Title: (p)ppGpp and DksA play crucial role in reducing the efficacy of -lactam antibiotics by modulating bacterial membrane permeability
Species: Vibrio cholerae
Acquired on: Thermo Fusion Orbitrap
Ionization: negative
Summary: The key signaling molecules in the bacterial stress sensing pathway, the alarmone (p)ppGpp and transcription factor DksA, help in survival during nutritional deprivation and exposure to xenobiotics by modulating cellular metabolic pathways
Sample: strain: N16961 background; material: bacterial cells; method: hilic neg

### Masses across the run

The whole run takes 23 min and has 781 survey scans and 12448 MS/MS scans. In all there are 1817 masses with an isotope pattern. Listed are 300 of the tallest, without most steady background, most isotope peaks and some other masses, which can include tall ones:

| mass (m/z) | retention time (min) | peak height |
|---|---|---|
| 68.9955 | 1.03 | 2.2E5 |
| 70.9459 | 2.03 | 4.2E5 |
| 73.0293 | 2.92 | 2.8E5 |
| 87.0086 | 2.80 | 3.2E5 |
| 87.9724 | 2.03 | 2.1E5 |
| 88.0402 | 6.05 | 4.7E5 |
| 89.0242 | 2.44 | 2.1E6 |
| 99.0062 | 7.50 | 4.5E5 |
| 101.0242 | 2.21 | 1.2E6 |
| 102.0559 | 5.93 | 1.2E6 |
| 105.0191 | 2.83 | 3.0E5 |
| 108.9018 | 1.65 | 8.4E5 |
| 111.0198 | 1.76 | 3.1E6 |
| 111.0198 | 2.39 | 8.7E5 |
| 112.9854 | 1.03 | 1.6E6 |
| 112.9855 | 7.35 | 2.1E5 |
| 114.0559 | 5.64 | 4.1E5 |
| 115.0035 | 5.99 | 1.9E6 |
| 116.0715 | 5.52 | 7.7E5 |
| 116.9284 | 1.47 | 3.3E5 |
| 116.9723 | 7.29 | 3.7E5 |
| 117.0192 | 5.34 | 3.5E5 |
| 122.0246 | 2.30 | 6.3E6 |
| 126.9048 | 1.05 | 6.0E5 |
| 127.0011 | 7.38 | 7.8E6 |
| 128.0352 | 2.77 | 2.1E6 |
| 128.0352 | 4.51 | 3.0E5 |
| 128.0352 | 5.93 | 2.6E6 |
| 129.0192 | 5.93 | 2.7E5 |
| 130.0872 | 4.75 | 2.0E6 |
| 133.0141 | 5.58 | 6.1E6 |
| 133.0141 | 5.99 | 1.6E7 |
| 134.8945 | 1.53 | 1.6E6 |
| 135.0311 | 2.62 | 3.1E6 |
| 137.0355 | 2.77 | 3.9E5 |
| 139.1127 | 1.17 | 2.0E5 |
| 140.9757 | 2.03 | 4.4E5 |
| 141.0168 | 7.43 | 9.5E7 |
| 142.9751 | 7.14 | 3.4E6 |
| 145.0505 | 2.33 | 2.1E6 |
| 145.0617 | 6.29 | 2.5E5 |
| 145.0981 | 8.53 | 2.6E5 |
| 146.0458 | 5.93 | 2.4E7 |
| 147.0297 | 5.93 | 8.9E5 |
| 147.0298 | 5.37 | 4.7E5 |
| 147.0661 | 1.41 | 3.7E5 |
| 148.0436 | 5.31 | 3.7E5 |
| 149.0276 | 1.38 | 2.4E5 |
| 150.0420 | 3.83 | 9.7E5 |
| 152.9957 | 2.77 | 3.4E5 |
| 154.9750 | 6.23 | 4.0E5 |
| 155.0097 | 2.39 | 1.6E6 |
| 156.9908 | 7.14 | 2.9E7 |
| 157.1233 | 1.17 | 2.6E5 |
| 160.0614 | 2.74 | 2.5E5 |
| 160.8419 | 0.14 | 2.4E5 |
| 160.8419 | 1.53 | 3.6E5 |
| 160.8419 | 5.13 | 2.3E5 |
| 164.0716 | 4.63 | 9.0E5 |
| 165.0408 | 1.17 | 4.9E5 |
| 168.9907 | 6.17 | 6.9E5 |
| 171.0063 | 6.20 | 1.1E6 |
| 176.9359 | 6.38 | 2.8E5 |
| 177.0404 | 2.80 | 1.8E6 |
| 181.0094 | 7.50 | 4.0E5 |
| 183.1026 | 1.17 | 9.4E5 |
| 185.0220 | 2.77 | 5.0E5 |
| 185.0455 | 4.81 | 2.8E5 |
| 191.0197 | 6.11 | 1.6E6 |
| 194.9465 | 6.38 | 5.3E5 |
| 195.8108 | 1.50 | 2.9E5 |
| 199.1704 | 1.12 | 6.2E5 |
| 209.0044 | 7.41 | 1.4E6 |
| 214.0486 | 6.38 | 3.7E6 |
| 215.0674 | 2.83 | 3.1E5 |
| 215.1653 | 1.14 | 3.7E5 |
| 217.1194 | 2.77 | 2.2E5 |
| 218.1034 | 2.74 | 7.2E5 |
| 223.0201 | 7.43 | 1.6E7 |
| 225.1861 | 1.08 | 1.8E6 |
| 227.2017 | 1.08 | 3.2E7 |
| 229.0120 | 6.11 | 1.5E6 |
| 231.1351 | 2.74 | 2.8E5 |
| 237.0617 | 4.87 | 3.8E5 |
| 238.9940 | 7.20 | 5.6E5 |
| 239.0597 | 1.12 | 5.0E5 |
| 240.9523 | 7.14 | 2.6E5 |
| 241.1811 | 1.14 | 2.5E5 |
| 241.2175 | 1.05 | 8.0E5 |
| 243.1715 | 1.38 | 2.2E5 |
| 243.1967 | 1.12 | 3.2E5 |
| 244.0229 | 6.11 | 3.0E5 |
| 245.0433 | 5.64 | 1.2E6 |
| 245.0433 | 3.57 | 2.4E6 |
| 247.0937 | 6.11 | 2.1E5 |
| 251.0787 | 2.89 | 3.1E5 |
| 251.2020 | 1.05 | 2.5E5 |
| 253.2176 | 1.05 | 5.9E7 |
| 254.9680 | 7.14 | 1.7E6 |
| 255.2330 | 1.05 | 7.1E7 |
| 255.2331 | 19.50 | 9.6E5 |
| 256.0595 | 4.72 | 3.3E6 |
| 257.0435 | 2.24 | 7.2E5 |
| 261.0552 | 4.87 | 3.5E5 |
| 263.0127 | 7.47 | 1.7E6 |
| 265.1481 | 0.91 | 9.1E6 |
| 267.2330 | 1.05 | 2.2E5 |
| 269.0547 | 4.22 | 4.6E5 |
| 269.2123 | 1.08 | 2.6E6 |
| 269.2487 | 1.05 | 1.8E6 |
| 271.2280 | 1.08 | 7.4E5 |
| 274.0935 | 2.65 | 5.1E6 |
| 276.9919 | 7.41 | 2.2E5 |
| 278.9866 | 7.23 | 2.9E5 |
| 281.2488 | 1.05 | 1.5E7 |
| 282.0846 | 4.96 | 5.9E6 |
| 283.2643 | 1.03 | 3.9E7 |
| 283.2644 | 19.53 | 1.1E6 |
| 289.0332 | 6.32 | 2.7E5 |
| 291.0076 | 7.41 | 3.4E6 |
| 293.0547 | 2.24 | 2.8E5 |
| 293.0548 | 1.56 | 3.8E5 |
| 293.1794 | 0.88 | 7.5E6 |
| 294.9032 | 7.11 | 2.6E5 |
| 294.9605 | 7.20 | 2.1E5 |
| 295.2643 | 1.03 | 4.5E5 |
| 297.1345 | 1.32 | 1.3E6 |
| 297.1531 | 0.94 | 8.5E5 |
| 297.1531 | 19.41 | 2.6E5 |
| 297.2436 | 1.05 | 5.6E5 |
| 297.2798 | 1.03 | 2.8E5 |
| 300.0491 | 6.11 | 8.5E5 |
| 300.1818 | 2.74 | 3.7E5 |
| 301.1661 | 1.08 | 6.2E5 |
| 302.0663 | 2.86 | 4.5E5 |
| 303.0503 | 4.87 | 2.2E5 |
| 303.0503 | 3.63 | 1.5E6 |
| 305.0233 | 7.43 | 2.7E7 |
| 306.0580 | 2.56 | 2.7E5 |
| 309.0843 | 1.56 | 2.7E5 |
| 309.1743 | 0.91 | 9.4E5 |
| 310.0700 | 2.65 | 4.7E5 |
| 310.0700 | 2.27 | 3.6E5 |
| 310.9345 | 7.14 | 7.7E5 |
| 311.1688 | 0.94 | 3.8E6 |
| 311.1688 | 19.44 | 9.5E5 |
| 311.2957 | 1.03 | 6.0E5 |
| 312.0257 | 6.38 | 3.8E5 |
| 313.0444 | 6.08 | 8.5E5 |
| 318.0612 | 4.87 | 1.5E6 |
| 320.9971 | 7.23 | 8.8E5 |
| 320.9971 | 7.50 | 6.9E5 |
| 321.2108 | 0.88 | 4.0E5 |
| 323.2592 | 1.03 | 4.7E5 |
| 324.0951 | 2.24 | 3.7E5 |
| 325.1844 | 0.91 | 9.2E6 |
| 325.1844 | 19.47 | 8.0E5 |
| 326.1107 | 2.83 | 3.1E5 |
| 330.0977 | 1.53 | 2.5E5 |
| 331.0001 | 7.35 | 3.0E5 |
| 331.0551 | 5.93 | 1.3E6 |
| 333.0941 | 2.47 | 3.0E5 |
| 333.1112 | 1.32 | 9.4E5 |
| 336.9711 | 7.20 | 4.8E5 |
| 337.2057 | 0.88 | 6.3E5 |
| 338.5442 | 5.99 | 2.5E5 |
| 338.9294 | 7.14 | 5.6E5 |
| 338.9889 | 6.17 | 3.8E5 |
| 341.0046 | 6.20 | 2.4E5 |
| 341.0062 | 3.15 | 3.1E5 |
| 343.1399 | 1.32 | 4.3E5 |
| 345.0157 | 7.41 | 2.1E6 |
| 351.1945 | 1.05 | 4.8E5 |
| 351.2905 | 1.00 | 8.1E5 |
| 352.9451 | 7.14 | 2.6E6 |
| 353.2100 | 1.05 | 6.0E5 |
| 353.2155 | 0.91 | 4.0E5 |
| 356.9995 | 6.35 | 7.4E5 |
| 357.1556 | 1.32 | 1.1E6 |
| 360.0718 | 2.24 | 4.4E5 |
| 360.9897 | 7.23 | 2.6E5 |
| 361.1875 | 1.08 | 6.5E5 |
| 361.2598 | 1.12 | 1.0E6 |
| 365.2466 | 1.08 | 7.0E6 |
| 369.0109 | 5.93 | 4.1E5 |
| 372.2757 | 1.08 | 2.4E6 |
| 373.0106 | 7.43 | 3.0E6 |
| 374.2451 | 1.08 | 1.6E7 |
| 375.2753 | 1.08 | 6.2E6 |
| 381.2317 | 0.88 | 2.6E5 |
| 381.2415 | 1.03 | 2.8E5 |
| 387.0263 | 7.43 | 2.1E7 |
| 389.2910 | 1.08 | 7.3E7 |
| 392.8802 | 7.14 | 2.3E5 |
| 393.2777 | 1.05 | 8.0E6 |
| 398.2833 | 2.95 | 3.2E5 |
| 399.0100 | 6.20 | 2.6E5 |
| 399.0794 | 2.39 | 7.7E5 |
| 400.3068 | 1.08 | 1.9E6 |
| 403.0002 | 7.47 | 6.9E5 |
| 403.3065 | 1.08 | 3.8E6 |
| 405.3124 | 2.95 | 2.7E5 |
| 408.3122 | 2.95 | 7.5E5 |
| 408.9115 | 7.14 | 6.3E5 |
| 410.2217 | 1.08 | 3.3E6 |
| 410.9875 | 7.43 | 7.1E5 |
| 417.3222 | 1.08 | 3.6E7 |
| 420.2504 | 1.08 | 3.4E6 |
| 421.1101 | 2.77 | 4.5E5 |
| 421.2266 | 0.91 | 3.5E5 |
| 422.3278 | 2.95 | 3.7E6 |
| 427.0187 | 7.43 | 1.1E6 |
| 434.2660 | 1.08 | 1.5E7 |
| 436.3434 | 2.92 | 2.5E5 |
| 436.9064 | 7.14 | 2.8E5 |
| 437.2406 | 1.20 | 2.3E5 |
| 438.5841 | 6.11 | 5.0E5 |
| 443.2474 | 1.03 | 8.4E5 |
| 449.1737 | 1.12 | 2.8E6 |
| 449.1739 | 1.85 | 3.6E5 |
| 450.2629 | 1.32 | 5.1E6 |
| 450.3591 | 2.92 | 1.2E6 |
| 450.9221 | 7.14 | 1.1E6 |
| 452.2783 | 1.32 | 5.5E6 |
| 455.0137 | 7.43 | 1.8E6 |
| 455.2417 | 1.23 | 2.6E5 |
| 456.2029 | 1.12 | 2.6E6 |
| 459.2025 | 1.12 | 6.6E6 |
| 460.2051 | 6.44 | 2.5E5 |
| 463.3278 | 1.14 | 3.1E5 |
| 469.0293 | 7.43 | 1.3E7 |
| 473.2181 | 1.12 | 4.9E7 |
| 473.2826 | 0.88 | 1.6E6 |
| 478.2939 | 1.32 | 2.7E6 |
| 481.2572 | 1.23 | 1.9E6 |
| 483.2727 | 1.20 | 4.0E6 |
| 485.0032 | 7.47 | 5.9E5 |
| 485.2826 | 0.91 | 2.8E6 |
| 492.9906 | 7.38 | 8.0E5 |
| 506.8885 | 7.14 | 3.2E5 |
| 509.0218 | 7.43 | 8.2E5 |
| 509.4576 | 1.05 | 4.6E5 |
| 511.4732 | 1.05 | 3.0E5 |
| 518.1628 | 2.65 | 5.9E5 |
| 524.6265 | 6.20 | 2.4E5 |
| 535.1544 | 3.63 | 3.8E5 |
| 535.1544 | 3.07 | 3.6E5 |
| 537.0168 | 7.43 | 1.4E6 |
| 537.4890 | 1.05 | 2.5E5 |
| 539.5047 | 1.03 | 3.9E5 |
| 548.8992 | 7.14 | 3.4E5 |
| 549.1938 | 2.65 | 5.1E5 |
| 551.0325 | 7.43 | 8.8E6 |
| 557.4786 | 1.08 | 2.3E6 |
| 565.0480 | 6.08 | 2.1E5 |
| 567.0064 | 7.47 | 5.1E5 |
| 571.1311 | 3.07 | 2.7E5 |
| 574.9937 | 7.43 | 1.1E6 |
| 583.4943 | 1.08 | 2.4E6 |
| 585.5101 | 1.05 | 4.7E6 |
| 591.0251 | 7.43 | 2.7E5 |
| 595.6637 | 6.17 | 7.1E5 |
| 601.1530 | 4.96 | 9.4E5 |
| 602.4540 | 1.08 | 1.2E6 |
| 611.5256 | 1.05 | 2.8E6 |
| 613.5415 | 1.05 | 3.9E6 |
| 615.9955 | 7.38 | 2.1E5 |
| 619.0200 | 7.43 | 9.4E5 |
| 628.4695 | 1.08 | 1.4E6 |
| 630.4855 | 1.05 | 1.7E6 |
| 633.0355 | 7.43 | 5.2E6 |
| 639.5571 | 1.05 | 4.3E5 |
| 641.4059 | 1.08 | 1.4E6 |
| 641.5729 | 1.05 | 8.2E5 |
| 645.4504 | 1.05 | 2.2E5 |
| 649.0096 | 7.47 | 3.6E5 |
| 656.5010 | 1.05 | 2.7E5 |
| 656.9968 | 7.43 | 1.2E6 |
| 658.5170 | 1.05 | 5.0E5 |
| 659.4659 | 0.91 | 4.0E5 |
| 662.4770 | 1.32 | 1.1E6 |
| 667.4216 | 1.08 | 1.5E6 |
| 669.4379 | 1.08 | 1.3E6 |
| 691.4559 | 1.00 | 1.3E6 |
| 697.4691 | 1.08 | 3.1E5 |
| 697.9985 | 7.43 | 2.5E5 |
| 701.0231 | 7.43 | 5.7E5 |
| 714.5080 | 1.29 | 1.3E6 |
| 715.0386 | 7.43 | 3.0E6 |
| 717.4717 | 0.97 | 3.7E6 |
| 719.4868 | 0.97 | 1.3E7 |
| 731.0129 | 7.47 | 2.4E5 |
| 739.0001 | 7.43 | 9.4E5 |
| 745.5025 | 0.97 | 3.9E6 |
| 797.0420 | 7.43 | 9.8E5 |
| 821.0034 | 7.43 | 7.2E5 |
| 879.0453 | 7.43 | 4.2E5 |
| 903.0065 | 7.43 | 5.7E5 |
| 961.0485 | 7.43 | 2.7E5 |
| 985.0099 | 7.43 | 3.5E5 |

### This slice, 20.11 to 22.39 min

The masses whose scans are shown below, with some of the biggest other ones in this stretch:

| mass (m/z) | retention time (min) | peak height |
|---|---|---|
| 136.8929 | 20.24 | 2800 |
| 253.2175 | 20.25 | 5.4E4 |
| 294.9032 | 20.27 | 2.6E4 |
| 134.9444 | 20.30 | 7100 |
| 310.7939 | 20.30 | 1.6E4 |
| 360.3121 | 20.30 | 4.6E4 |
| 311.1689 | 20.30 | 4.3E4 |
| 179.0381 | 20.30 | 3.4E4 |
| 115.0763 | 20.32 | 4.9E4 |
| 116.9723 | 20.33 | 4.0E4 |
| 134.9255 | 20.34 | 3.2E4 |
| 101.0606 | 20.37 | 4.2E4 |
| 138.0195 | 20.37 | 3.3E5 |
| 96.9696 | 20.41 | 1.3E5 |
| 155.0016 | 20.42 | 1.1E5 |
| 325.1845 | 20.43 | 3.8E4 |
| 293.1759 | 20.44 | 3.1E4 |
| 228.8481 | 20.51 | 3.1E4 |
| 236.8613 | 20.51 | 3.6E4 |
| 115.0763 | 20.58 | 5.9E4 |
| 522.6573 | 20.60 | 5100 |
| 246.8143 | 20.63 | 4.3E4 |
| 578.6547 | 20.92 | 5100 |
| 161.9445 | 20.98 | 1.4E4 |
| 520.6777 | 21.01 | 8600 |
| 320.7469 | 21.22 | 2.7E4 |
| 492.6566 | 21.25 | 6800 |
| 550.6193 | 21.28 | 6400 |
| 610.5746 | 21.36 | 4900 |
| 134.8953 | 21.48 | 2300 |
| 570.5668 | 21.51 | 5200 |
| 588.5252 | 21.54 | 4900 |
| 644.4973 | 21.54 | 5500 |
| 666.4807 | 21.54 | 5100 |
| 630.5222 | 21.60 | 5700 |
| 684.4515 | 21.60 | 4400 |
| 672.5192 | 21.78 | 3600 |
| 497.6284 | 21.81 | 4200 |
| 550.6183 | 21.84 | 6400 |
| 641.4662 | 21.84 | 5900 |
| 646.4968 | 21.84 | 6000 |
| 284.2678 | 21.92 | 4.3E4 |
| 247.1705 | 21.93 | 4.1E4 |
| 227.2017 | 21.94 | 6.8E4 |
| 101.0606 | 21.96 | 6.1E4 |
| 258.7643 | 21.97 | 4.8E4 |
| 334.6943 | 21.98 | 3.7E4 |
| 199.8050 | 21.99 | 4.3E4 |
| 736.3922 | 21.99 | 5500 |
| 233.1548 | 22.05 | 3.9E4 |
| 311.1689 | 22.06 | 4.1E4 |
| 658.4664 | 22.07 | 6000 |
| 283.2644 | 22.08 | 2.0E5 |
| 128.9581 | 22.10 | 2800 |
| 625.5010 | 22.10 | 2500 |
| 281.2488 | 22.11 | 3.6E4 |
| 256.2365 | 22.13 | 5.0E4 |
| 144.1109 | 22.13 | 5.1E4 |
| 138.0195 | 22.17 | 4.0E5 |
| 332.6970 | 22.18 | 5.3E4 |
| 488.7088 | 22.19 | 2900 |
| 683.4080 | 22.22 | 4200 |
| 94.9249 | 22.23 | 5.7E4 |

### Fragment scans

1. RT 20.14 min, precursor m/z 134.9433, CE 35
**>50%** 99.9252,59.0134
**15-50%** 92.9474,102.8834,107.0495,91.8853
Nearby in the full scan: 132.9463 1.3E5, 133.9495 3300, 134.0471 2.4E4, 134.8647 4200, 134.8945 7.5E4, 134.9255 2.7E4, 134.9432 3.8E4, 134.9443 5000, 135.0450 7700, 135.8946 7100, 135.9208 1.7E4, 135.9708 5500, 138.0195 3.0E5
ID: No formula scored well. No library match. The spectrum may be mixed.

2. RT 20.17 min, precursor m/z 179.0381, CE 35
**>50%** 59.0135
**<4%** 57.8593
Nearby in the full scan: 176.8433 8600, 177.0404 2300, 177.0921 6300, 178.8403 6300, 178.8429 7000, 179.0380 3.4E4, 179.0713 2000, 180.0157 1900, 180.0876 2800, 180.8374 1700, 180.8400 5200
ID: C6H11O4S-; most likely C6H12O4S as [M-H]-. No structure assigned. A better scan would help confirm this. (p = 0.80).
Peak assignments: 59.0135 = C2H3O2- loss of C4H8O2S

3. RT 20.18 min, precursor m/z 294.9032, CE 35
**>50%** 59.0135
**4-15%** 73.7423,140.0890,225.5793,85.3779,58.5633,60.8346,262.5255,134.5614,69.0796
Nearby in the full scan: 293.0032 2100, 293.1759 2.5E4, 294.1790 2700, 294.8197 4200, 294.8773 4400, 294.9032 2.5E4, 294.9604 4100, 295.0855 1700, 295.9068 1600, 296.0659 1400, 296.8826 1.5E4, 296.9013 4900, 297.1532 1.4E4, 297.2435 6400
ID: Probably not a sample metabolite as such: salt cluster ion, C4H6O8ClK2-. A better scan would help confirm this. (p = 0.95)

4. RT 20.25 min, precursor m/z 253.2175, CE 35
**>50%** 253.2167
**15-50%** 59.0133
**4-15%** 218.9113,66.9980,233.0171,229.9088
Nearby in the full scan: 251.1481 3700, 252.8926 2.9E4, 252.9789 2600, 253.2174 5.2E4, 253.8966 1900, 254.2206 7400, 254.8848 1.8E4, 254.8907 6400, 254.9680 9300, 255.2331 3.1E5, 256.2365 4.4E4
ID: Ion formula probably C16H29O2-.

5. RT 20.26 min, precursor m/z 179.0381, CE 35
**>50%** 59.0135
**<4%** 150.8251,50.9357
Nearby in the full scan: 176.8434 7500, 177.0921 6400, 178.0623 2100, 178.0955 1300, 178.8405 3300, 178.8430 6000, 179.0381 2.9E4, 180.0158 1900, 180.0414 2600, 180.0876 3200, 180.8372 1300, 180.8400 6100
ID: C6H11O4S-; most likely C6H12O4S as [M-H]-. No structure assigned. A better scan would help confirm this. (p = 0.84).
Peak assignments: 59.0135 = C2H3O2- loss of C4H8O2S

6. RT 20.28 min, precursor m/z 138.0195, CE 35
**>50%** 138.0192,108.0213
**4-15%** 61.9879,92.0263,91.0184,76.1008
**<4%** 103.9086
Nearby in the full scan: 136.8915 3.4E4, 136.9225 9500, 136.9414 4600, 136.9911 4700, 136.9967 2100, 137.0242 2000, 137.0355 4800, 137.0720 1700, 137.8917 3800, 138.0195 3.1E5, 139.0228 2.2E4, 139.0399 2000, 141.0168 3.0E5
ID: Composition C6H4NO3-; not identified further.

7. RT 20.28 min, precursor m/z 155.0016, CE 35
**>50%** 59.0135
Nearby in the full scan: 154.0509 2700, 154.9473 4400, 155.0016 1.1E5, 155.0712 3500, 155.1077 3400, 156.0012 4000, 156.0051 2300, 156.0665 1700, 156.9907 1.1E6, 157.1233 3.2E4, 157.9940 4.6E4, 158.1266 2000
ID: Ion formula probably C3H7O5S-. The call may need more than this one scan. (p = 0.76).
Possible structures for C3H8O5S [M-H]- (probability): LLQ, O=S(=O)(O)CC(O)CO 0.45; 2,2-dihydroxypropane-1-sulfonic acid, CC(O)(O)CS(=O)(=O)O 0.03; not listed 0.52
Peak assignments: 59.0135 = C2H3O2- loss of CH4O3S

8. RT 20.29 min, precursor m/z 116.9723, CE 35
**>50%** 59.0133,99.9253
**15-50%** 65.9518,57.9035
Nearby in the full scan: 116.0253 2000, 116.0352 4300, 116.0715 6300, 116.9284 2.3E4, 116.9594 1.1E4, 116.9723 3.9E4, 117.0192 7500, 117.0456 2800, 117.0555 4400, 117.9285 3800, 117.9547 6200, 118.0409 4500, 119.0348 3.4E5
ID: Reads as inorganic or metal-containing ion. (p = 0.65) The spectrum may be mixed.

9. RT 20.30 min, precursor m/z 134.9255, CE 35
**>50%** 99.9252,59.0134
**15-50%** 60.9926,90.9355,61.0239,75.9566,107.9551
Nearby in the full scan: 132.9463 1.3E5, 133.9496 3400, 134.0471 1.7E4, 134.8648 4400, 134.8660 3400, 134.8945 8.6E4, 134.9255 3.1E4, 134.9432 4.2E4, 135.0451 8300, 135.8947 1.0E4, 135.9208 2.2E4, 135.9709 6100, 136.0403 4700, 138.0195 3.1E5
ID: Mass differences fit CO2 to 90.9355. No formula scored well. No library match. The spectrum may be mixed.

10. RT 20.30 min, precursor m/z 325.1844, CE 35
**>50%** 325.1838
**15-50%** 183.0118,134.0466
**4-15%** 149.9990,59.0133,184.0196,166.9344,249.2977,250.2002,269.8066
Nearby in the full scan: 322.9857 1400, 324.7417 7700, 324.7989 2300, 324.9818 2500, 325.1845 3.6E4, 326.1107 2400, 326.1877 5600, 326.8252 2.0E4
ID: Ion formula probably C18H29O3S-. A better scan would help confirm this.

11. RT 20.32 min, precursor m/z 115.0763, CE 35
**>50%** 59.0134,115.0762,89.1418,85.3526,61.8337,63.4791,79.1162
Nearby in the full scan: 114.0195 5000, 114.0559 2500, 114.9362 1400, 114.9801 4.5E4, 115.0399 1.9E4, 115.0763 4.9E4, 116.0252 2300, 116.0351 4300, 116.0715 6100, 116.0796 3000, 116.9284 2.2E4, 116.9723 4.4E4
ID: Ion formula probably C6H11O2-. A better scan would help confirm this. Some main peaks are unassigned, so the spectrum may be mixed. The spectrum may be mixed.

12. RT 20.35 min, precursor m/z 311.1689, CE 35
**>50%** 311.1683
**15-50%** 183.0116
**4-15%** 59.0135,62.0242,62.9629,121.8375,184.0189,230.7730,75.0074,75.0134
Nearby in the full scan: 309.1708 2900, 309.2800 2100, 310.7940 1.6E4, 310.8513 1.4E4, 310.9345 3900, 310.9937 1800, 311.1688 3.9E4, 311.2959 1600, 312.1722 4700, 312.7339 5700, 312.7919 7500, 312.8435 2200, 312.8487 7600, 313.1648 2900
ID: C17H27O3S-; most likely C17H28O3S as [M-H]-. No structure assigned. A better scan would help confirm this. (p = 0.93).
Possible structures for C17H28O3S [M-H]- (probability): 4-undecan-3-ylbenzenesulfonic acid, CCCCCCCCC(CC)c1ccc(S(=O)(=O)O)cc1 0.12; 4-undecan-6-ylbenzenesulfonic acid, CCCCCC(CCCCC)c1ccc(S(=O)(=O)O)cc1 0.10; C11-LAS, CCCCCCC(CCCC)c1ccc(S(=O)(=O)O)cc1 0.06; 4-undecan-2-ylbenzenesulfonic acid, CCCCCCCCCC(C)c1ccc(S(=O)(=O)O)cc1 0.06; not listed 0.66
Peak assignments: 311.1683 = C17H27O3S- (precursor); 184.0189 = C8H8O3S-•; 183.0116 = C8H7O3S- loss of C9H20; 59.0135 = C2H3O2-

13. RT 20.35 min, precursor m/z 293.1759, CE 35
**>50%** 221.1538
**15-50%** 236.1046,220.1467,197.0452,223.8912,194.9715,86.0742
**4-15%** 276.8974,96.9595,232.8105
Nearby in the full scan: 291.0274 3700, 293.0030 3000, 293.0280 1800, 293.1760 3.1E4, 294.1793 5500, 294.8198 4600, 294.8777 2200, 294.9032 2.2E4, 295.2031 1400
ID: Composition C17H25O4-; not identified further. A better scan would help confirm this. (p = 0.98).
Peak assignments: 236.1046 = C13H16O4-•; 221.1538 = C14H21O2- loss of C3H4O2; 220.1467 = C14H20O2-•

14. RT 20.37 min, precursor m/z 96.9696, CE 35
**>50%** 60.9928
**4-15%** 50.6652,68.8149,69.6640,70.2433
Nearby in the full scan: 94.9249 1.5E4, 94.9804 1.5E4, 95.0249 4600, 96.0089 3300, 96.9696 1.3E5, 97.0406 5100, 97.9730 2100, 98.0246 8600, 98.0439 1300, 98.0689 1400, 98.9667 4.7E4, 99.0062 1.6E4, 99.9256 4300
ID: Ion formula probably CH2ClO3-. A better scan would help confirm this. (p = 0.86).
Possible structures (probability): chloromethanetriol, OC(O)(O)Cl as [M-H]- 0.15; Carbonic acid, O=C(O)O as [M+Cl]- 0.14; not listed 0.71
Peak assignments: 60.9928 = CHO3- loss of HCl

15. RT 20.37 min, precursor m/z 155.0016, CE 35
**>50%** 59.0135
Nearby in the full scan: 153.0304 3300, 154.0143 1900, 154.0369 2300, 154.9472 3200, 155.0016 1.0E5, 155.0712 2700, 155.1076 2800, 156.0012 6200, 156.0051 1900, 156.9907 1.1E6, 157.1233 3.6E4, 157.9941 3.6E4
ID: Ion formula probably C3H7O5S-. The call may need more than this one scan. (p = 0.76).
Possible structures for C3H8O5S [M-H]- (probability): LLQ, O=S(=O)(O)CC(O)CO 0.45; 2,2-dihydroxypropane-1-sulfonic acid, CC(O)(O)CS(=O)(=O)O 0.03; not listed 0.52
Peak assignments: 59.0135 = C2H3O2- loss of CH4O3S

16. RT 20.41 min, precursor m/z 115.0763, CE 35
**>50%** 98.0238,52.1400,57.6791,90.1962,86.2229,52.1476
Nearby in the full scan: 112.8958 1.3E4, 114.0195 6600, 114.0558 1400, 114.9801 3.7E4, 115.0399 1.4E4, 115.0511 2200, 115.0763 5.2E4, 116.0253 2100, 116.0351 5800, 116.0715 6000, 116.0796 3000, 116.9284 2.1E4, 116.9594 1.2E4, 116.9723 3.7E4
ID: Ion formula probably C6H11O2-. A better scan would help confirm this. Some main peaks are unassigned, so the spectrum may be mixed. The spectrum may be mixed.

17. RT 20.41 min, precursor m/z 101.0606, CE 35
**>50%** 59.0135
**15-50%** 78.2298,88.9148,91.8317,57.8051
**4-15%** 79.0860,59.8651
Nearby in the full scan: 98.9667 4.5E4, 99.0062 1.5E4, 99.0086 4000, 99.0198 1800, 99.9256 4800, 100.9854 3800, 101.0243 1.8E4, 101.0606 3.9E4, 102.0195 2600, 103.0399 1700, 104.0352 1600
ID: Ion formula probably C5H9O2-. (p = 0.54).
Peak assignments: 59.0135 = C2H3O2- loss of C3H6

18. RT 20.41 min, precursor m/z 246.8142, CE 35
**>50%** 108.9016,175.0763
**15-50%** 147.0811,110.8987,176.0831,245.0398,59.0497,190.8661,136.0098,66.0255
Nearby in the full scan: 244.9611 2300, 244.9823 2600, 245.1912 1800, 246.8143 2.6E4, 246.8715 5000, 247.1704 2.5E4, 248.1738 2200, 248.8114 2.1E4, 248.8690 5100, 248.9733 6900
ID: Reads as inorganic or metal-containing ion. A better scan would help confirm this. (p = 0.78) The spectrum may be mixed.

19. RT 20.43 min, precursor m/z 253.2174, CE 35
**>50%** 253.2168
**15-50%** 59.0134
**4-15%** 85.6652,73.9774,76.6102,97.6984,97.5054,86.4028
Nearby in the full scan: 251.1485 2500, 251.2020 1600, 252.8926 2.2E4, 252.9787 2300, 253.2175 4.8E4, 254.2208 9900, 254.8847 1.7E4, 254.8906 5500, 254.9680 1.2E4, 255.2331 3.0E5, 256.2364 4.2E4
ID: Ion formula probably C16H29O2-. A better scan would help confirm this.

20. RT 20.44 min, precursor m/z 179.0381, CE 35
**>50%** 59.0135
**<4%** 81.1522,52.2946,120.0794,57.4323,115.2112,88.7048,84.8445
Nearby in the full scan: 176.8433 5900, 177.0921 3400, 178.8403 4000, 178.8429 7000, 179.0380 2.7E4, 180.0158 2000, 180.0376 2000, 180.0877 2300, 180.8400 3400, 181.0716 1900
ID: C6H11O4S-; most likely C6H12O4S as [M-H]-. No structure assigned. A better scan would help confirm this. (p = 0.83).
Peak assignments: 59.0135 = C2H3O2- loss of C4H8O2S

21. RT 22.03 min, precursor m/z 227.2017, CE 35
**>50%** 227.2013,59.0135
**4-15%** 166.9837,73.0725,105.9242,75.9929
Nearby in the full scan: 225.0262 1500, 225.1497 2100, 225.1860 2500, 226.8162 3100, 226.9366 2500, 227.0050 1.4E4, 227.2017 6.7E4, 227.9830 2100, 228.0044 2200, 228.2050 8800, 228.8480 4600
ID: C14H27O2-; most likely C14H28O2 as [M-H]-. No structure assigned. (p = 0.77).
Possible structures for C14H28O2 [M-H]- (probability): Dodecyl acetate, CCCCCCCCCCCCOC(C)=O 0.25; not listed 0.75
Peak assignments: 227.2013 = C14H27O2- (precursor); 59.0135 = C2H3O2- loss of C12H24

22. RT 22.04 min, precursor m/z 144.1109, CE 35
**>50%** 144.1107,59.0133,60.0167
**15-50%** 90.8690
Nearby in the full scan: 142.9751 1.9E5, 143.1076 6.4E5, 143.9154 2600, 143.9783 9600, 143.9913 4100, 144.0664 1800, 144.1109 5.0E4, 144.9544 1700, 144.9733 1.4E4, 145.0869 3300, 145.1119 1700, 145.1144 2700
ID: Composition C8H15O2-; not identified further. The selected precursor is its M+1 isotope peak.

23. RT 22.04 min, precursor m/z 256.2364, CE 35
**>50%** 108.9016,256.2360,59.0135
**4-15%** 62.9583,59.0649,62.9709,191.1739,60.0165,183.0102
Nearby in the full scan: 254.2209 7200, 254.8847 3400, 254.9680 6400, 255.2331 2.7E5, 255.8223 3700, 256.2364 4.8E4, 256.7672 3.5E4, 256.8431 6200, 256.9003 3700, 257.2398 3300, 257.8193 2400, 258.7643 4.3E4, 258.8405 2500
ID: Composition C16H31O2-; not identified further. The selected precursor is its M+1 isotope peak.

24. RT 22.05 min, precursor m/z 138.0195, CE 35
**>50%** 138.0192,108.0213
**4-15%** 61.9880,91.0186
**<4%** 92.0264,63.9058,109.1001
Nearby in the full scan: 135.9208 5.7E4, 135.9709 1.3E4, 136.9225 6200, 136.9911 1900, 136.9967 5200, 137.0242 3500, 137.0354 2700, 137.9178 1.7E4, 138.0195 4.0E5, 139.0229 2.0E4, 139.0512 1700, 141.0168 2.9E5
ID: Composition C6H4NO3-; not identified further.

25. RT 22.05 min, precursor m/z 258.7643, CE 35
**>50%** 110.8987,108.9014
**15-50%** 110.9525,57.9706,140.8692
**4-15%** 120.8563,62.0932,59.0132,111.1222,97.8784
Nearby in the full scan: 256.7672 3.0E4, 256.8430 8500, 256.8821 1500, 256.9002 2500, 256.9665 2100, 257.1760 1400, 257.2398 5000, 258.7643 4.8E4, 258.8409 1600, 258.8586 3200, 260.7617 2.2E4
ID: Reads as inorganic or metal-containing ion. (p = 0.65)

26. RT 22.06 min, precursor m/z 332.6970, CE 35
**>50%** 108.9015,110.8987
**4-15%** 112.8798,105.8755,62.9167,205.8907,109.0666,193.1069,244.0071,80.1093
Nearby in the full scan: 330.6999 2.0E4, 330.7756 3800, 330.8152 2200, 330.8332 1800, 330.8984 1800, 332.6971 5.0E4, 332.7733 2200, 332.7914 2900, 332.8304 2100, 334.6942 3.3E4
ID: Reads as inorganic or metal-containing ion. (p = 0.65)

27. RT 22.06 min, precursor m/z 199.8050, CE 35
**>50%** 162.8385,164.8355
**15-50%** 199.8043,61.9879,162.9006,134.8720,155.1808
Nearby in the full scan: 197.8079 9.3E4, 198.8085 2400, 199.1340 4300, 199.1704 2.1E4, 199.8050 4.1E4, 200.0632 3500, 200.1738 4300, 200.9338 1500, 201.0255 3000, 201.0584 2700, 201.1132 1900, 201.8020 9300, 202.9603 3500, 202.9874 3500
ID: Reads as inorganic or metal-containing ion. A better scan would help confirm this. (p = 0.78)

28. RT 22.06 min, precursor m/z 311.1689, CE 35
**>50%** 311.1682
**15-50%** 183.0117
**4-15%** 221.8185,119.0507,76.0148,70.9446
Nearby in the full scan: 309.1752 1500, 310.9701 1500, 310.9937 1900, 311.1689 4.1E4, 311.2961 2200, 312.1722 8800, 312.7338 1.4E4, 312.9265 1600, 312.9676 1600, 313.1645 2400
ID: C17H27O3S-; most likely C17H28O3S as [M-H]-. No structure assigned. (p = 0.72).
Possible structures for C17H28O3S [M-H]- (probability): 4-undecan-3-ylbenzenesulfonic acid, CCCCCCCCC(CC)c1ccc(S(=O)(=O)O)cc1 0.28; C11-LAS, CCCCCCC(CCCC)c1ccc(S(=O)(=O)O)cc1 0.18; 4-undecan-6-ylbenzenesulfonic acid, CCCCCC(CCCCC)c1ccc(S(=O)(=O)O)cc1 0.04; 4-undecan-4-ylbenzenesulfonic acid, CCCCCCCC(CCC)c1ccc(S(=O)(=O)O)cc1 (in silico) 0.03; not listed 0.47
Peak assignments: 311.1682 = C17H27O3S- (precursor); 183.0117 = C8H7O3S- loss of C9H20; 119.0507 = C8H7O- loss of C9H20O2S

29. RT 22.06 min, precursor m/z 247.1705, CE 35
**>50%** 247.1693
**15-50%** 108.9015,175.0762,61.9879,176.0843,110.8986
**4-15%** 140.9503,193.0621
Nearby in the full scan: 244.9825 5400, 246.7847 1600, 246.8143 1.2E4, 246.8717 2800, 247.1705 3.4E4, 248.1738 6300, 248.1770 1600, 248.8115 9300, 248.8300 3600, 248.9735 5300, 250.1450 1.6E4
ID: Ion formula probably C16H23O2-.

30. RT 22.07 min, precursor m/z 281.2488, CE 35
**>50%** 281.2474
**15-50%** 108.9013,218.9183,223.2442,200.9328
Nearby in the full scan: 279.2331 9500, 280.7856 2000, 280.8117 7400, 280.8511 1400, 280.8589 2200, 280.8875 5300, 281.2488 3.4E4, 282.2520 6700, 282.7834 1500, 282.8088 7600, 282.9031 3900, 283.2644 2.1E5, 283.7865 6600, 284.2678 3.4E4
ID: Ion formula probably C18H33O2-.

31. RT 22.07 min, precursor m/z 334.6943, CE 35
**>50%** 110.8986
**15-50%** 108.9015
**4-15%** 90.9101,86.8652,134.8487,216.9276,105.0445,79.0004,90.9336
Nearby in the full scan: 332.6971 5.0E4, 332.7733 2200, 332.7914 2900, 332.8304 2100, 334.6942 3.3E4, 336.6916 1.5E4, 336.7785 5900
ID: Reads as inorganic or metal-containing ion. A better scan would help confirm this. (p = 0.78)

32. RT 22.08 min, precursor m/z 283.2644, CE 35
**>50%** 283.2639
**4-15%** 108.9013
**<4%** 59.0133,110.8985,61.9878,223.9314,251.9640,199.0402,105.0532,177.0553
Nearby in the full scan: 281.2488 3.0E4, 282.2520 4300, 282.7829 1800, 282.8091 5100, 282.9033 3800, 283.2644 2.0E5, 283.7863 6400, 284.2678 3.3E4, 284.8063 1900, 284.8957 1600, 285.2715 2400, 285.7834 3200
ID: Ion formula probably C18H35O2-.

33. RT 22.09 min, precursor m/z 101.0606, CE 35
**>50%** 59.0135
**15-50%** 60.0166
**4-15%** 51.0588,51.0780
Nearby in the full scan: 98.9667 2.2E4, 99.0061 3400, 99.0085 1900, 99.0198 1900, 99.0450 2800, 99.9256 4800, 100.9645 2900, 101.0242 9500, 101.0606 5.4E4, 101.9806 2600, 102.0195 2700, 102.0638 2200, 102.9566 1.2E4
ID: Ion formula probably C5H9O2-. (p = 0.66).
Possible structures for C5H10O2 [M-H]- (probability): Isopropyl acetate, CC(=O)OC(C)C 0.19; Propyl acetate, CCCOC(C)=O 0.06; Methyl butyrate, CCCC(=O)OC 0.03; not listed 0.72
Peak assignments: 59.0135 = C2H3O2- loss of C3H6

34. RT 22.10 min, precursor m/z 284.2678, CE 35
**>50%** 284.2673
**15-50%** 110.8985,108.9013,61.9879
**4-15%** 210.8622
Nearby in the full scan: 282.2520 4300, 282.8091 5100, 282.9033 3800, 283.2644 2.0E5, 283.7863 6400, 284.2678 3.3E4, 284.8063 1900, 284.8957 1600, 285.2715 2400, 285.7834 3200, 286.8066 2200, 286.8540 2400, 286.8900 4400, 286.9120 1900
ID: Ion formula probably C18H35O2-. The selected precursor is its M+1 isotope peak.

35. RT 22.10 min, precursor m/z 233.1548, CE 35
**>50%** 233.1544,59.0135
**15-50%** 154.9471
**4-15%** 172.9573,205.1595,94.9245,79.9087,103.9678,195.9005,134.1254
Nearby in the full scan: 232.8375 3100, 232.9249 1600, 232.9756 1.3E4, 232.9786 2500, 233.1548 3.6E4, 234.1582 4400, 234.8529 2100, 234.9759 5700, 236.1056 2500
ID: Composition C15H21O2-; not identified further. A better scan would help confirm this.

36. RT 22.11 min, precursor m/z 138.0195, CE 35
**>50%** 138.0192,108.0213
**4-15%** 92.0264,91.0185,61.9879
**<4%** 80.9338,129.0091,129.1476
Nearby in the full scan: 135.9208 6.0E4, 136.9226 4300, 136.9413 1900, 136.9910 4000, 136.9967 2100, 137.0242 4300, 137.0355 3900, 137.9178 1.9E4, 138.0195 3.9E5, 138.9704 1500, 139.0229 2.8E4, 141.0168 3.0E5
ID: C6H4NO3-; most likely C6H5NO3 as [M-H]-. No structure assigned.

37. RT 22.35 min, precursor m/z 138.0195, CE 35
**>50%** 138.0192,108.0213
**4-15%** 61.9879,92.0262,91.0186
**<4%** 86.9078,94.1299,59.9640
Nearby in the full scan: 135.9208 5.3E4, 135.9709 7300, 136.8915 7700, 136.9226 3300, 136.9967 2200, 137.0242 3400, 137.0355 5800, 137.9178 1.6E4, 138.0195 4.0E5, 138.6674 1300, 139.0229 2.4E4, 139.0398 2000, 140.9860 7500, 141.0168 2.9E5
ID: Composition C6H4NO3-; not identified further.

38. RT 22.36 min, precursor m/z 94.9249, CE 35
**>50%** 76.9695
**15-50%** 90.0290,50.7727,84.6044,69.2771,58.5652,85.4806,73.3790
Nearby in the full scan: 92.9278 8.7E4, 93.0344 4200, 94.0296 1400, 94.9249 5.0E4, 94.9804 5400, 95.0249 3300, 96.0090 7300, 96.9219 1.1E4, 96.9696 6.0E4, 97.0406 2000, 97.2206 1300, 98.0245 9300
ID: Reads as inorganic or metal-containing ion. A better scan would help confirm this. (p = 0.78)

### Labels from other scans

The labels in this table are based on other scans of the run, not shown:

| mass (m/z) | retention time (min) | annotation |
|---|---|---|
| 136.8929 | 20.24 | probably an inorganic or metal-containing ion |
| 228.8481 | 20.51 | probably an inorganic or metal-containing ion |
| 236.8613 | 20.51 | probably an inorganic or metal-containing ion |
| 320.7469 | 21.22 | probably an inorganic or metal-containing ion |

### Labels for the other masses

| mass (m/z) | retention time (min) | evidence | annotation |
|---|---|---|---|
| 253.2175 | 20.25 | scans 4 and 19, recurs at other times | tentatively C16H29O2- (perhaps background, or a peak's tail) |
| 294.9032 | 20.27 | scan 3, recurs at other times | probably a salt cluster ion (perhaps background, or a peak's tail) |
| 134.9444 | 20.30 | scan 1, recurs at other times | unassigned (perhaps background, or a peak's tail) |
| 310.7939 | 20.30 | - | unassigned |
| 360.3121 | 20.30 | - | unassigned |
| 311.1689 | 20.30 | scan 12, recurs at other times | probably C17H28O3S [M-H]- (perhaps background, or a peak's tail) |
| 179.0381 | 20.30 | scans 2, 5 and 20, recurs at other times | probably C6H12O4S [M-H]- (perhaps background, or a peak's tail) |
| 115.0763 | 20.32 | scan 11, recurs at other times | tentatively C6H11O2- (the spectrum may be mixed) (perhaps background, or a peak's tail) |
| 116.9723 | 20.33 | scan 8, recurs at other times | probably an inorganic or metal-containing ion (perhaps background, or a peak's tail) |
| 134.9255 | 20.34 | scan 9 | unassigned |
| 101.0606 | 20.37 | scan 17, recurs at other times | tentatively C5H9O2- (perhaps background, or a peak's tail) |
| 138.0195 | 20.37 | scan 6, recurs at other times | probably C6H4NO3- (perhaps background, or a peak's tail) |
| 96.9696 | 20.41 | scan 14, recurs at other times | tentatively CH2ClO3- (perhaps background, or a peak's tail) |
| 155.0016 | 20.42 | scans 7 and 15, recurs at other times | tentatively C3H7O5S- (perhaps background, or a peak's tail) |
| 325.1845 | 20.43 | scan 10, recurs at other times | tentatively C18H29O3S- (perhaps background, or a peak's tail) |
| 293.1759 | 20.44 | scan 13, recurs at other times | probably C17H25O4- (perhaps background, or a peak's tail) |
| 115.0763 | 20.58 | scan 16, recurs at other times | tentatively C6H11O2- (the spectrum may be mixed) (perhaps background, or a peak's tail) |
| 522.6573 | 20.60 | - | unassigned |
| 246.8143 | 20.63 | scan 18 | probably an inorganic or metal-containing ion |
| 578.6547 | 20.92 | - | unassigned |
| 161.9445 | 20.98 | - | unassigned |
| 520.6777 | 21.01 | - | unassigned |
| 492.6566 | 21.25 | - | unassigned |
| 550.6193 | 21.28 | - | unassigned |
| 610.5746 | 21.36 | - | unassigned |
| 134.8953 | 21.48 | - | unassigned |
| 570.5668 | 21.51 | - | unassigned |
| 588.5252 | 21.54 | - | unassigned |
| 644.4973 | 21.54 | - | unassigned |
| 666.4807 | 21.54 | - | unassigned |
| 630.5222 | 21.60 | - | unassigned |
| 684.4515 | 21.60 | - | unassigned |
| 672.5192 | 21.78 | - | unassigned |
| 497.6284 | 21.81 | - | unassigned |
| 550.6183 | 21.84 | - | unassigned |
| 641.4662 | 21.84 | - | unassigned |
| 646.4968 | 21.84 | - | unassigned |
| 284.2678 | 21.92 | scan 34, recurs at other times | perhaps an isotope peak of C18H35O2- (perhaps background, or a peak's tail) |
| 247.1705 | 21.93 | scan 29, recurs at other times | tentatively C16H23O2- (perhaps background, or a peak's tail) |
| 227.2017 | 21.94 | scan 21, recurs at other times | probably C14H28O2 [M-H]- (perhaps background, or a peak's tail) |
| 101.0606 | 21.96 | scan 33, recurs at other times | tentatively C5H9O2- (perhaps background, or a peak's tail) |
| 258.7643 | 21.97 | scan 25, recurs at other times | probably an inorganic or metal-containing ion (perhaps background, or a peak's tail) |
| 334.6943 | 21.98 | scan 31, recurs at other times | probably an inorganic or metal-containing ion (perhaps background, or a peak's tail) |
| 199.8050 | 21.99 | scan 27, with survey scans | probably an isotope peak of 197.8079 |
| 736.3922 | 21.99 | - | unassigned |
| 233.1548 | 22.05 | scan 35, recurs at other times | probably C15H21O2- (perhaps background, or a peak's tail) |
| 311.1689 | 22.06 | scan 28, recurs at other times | probably C17H28O3S [M-H]- (perhaps background, or a peak's tail) |
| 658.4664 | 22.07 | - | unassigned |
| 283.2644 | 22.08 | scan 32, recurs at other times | tentatively C18H35O2- (perhaps background, or a peak's tail) |
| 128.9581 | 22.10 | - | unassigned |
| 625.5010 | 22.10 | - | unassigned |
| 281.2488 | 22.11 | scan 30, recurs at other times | tentatively C18H33O2- (perhaps background, or a peak's tail) |
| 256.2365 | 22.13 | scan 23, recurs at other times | perhaps an isotope peak of C16H31O2- (perhaps background, or a peak's tail) |
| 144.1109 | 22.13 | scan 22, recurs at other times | perhaps an isotope peak of C8H15O2- (perhaps background, or a peak's tail) |
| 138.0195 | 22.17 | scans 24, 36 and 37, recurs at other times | probably C6H5NO3 [M-H]- (perhaps background, or a peak's tail) |
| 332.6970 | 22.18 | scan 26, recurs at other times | probably an inorganic or metal-containing ion (perhaps background, or a peak's tail) |
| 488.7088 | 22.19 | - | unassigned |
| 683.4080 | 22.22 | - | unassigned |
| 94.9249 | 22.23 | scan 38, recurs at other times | probably an inorganic or metal-containing ion (perhaps background, or a peak's tail) |